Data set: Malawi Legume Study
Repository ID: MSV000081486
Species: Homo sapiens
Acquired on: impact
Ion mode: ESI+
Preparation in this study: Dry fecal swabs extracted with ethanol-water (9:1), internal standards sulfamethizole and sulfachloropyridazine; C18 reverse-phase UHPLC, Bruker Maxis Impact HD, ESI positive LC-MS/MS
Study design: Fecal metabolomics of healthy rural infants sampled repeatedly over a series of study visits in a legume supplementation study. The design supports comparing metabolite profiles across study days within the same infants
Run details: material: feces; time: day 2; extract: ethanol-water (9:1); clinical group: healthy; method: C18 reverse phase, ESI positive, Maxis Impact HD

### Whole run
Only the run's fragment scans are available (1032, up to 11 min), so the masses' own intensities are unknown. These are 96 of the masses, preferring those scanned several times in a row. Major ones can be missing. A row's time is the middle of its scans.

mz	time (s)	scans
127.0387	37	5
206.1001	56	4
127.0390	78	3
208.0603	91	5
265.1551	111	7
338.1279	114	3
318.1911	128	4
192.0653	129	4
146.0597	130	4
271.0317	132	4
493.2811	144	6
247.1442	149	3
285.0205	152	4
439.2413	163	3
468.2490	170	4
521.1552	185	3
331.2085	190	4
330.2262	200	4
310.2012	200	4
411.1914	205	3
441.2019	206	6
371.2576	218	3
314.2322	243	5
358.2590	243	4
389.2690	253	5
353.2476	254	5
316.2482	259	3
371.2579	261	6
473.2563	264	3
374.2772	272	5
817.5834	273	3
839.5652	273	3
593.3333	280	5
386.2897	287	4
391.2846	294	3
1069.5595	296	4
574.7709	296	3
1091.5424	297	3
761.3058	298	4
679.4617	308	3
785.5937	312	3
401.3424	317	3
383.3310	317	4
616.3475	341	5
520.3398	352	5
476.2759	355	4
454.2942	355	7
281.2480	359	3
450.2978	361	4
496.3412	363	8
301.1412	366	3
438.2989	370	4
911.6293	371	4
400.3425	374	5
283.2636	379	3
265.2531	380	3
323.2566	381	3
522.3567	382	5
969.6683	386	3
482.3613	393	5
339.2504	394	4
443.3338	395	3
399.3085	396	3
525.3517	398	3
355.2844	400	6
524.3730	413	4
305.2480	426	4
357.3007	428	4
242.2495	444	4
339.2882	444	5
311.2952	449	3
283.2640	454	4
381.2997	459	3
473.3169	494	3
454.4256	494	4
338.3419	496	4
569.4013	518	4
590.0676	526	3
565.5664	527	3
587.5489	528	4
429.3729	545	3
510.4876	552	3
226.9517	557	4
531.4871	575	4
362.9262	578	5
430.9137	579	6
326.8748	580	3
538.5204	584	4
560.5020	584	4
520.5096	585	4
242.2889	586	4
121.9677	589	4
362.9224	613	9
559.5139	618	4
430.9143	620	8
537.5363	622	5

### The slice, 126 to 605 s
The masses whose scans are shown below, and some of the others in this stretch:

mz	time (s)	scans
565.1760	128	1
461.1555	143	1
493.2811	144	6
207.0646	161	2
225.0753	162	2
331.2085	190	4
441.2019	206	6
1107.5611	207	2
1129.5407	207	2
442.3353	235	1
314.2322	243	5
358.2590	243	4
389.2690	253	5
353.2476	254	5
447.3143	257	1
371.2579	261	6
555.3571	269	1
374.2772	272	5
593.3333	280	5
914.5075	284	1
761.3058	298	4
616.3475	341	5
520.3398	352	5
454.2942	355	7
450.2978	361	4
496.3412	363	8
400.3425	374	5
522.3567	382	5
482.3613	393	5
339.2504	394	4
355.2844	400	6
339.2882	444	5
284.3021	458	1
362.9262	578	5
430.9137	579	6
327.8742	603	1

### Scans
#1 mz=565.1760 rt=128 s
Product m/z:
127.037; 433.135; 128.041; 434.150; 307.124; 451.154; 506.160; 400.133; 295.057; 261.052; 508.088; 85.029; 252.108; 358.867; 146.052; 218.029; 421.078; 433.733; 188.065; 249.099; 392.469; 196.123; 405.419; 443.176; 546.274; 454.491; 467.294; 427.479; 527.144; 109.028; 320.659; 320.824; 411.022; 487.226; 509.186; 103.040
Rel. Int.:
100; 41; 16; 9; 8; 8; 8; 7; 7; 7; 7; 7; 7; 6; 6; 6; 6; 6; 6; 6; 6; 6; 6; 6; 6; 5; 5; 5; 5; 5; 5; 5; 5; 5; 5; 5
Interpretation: Losses from the precursor: C5H8O4 to 433.135. By mass alone: 85.029 C4H5O2+. No confident formula. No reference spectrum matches.

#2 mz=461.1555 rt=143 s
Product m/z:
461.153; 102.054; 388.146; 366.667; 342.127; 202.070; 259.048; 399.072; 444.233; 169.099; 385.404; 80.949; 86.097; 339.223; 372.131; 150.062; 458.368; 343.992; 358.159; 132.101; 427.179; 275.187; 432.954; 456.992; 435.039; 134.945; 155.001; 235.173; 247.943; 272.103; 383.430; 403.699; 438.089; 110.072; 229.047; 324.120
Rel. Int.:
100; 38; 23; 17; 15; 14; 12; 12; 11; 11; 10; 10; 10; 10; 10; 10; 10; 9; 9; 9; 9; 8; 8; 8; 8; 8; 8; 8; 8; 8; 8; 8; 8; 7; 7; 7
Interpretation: By mass alone: 102.054 C4H8NO2+, 86.097 C5H12N+. No confident formula. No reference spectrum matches.

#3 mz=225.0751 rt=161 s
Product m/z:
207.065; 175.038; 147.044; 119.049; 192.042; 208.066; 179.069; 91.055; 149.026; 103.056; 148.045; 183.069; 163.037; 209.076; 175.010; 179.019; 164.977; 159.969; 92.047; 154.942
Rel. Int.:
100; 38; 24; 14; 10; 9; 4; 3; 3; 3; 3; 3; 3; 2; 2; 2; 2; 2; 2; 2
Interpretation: C11H12O5, [M+H]+: Sinapic acid or an isomer (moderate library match). COc1cc(C=CC(=O)O)cc(OC)c1O. Class: Phenylpropanoids and polyketides > Cinnamic acids and derivatives.
Peak assignments:
- 207.065 = C11H11O4+
- 179.069 = C10H11O3+
- 175.038 = C10H7O3+
- 147.044 = C9H7O2+
- 119.049 = C8H7O+
- 91.055 = C7H7+

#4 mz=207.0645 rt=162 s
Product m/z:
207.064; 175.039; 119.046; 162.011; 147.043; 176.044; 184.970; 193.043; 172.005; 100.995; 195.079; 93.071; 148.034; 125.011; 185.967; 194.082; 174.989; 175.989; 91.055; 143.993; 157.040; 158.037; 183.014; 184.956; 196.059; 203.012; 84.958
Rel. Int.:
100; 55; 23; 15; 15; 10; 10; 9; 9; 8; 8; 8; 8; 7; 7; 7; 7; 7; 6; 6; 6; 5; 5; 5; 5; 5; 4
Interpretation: Appears at about the same time as scan 3, and the two masses fit one molecule, C11H12O5, as [M+H]+ there and [M+H-H2O]+ here. That would make the ion C11H11O4+.

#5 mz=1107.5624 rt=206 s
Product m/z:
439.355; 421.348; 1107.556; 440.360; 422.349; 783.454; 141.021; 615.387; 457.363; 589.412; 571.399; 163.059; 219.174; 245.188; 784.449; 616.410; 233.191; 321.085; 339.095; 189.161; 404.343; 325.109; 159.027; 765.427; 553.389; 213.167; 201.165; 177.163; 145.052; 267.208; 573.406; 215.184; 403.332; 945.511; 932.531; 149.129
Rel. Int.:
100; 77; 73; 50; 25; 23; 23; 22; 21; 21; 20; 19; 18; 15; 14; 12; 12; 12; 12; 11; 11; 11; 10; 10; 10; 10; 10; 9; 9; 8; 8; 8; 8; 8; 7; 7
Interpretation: [M+H]+ of C53H86O24; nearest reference CC1(C)CC2C3=CCC4C5(C)CCC(OC6OC(C(=O)O)C(O)C(O)C6OC6OC(CO)C(O)C(O)C6O)C(C)(CO)C5CCC4(C)C3(C)CCC2(C)C(OC2OCC(O)C(OC3OC(CO)C(O)C(O)C3O)C2O)C1O, or a close isomer. Belongs to Lipids and lipid-like molecules / Prenol lipids.
Peak assignments:
- 1107.556 = precursor
- 615.387 = C36H55O8+
- 439.355 = C30H47O2+
- 421.348 = C30H45O+
- 339.095 = C12H19O11+
- 219.174 = C15H23O+
- 201.165 = C15H21+
- 177.163 = C13H21+
- 163.059 = C6H11O5+

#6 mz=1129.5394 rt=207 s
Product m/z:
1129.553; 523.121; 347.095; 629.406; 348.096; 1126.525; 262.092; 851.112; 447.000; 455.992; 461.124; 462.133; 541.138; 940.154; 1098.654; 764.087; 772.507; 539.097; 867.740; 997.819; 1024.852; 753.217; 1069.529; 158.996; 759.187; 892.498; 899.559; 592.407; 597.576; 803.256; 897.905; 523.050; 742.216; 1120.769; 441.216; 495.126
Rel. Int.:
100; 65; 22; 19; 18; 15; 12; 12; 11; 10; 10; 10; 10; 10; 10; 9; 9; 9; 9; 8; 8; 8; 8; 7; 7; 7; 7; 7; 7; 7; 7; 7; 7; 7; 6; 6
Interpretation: Comes out with scan 5, and the two masses fit one molecule, C53H86O24, as [M+H]+ there and [M+Na]+ here. That would make the ion C53H86NaO24+.

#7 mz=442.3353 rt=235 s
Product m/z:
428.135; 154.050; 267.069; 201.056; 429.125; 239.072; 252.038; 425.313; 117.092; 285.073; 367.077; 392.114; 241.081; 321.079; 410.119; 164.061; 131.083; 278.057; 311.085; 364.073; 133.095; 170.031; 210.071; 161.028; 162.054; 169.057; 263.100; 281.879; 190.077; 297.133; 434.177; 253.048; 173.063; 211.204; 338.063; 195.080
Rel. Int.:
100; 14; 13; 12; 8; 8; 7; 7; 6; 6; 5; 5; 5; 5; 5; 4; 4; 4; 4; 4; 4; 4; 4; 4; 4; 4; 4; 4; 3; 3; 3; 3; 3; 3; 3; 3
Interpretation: Best ion formula, uncertain: C21H48NO8+. A better scan would help confirm this. Much of the strong signal is not assigned to this ion.

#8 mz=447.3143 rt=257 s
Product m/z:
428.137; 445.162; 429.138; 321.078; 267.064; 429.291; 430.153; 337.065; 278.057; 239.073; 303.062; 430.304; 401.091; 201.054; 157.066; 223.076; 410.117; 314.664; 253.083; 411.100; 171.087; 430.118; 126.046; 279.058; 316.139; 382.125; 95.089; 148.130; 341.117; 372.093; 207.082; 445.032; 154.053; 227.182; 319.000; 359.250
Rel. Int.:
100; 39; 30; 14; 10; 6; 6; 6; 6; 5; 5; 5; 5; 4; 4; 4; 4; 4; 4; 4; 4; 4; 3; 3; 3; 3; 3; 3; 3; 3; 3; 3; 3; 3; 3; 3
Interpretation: Best ion formula, uncertain: C27H43O5+. A better scan would help confirm this. Much of the strong signal is not assigned to this ion.

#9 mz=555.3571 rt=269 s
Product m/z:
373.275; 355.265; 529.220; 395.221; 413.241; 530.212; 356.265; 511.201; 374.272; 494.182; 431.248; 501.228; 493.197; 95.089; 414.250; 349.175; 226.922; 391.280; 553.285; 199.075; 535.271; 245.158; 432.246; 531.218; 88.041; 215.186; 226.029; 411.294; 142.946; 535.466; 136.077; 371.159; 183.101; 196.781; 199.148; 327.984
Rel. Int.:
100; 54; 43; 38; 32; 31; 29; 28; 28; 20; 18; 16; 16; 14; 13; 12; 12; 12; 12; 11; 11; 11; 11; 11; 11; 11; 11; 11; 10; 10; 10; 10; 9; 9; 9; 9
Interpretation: Best ion formula, uncertain: C30H51O9+. A better scan would help confirm this. Much of the strong signal is not assigned to this ion.

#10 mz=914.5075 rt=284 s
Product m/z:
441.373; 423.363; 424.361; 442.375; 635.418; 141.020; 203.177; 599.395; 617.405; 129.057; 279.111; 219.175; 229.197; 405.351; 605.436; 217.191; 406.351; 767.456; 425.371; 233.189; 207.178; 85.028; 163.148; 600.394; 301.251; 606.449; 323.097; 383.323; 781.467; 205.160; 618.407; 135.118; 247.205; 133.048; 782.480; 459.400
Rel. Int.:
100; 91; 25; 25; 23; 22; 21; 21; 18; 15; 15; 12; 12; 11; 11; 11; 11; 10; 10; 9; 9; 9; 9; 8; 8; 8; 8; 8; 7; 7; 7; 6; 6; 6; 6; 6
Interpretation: Best ion formula, uncertain: C46H76NO17+. (p = 0.53).
Peak assignments:
- 782.480 = C45H68NO10+
- 767.456 = C41H67O13+
- 635.418 = C36H59O9+
- 617.405 = C36H57O8+
- 599.395 = C36H55O7+
- 459.400 = C34H51+
- 441.373 = C30H49O2+
- 424.361 = C29H46NO+
- 423.363 = C30H47O+
- 406.351 = C22H48NO5+
- 405.351 = C30H45+
- 323.097 = C12H19O10+
- 301.251 = C21H33O+
- 247.205 = C17H27O+
- 233.189 = C16H25O+
- 219.175 = C15H23O+
- 205.160 = C14H21O+
- 163.148 = C12H19+
- 135.118 = C10H15+
- 85.028 = C4H5O2+

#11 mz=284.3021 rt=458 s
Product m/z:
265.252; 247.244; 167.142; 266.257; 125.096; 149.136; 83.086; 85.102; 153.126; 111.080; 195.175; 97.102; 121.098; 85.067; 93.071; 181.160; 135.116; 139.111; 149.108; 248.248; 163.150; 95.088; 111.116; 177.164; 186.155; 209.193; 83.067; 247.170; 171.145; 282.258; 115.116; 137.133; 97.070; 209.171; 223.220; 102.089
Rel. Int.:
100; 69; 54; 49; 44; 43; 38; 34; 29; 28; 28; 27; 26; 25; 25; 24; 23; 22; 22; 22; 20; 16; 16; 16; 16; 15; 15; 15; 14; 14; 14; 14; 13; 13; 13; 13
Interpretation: By mass alone: 83.086 C6H11+. No confident formula. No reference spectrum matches.

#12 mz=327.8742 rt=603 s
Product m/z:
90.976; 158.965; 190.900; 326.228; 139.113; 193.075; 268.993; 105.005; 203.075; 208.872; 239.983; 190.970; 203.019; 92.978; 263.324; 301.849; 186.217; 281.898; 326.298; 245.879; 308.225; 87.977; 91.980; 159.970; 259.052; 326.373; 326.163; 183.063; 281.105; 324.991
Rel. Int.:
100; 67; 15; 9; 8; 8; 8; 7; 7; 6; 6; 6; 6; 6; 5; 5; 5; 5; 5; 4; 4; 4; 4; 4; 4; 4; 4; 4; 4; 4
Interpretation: Likely inorganic or metal-containing ion. (p = 0.80)

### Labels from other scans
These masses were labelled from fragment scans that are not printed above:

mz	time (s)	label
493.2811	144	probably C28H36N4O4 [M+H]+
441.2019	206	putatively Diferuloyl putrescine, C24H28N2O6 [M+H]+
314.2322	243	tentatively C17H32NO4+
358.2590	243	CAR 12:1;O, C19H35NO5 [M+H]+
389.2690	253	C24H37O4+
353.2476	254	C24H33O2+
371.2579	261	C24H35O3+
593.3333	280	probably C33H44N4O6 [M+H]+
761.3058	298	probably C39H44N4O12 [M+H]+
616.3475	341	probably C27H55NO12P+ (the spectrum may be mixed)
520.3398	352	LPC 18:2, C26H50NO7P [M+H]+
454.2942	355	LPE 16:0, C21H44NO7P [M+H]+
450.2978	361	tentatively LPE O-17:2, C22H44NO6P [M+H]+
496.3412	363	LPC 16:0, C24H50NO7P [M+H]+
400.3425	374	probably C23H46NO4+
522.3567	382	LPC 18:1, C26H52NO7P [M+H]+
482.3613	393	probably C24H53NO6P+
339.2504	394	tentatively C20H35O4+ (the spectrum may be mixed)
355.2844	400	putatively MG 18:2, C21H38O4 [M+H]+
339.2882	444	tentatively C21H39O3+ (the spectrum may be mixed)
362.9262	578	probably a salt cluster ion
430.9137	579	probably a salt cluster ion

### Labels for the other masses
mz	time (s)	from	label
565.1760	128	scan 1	unknown
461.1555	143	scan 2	unknown
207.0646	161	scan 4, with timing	probably [M+H-H2O]+ of the molecule that gives 225.0753 (tentatively Sinapic acid or an isomer)
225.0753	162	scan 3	tentatively Sinapic acid or an isomer, C11H12O5 [M+H]+
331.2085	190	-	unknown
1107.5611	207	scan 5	tentatively CC1(C)CC2C3=CCC4C5(C)CCC(OC6OC(C(=O)O)C(O)C(O)C6OC6OC(CO)C(O)C(O)C6O)C(C)(CO)C5CCC4(C)C3(C)CCC2(C)C(OC2OCC(O)C(OC3OC(CO)C(O)C(O)C3O)C2O)C1O or an isomer, C53H86O24 [M+H]+
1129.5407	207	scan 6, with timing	probably [M+Na]+ of the molecule that gives 1107.5611 (C53H86O24)
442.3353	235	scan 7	tentatively C21H48NO8+ (the spectrum may be mixed)
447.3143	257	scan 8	tentatively C27H43O5+ (the spectrum may be mixed)
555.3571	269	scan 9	tentatively C30H51O9+ (the spectrum may be mixed)
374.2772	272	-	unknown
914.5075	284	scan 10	tentatively C46H76NO17+
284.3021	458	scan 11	unknown
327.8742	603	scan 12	probably an inorganic or metal-containing ion

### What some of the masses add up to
- At 162 s, 2 masses probably come from one molecule, tentatively Sinapic acid or an isomer (C11H12O5): 225.0753 [M+H]+ and 207.0646 [M+H-H2O]+.
- At 207 s, 2 masses probably come from one molecule, tentatively CC1(C)CC2C3=CCC4C5(C)CCC(OC6OC(C(=O)O)C(O)C(O)C6OC6OC(CO)C(O)C(O)C6O)C(C)(CO)C5CCC4(C)C3(C)CCC2(C)C(OC2OCC(O)C(OC3OC(CO)C(O)C(O)C3O)C2O)C1O or an isomer (C53H86O24): 1107.5611 [M+H]+ and 1129.5407 [M+Na]+.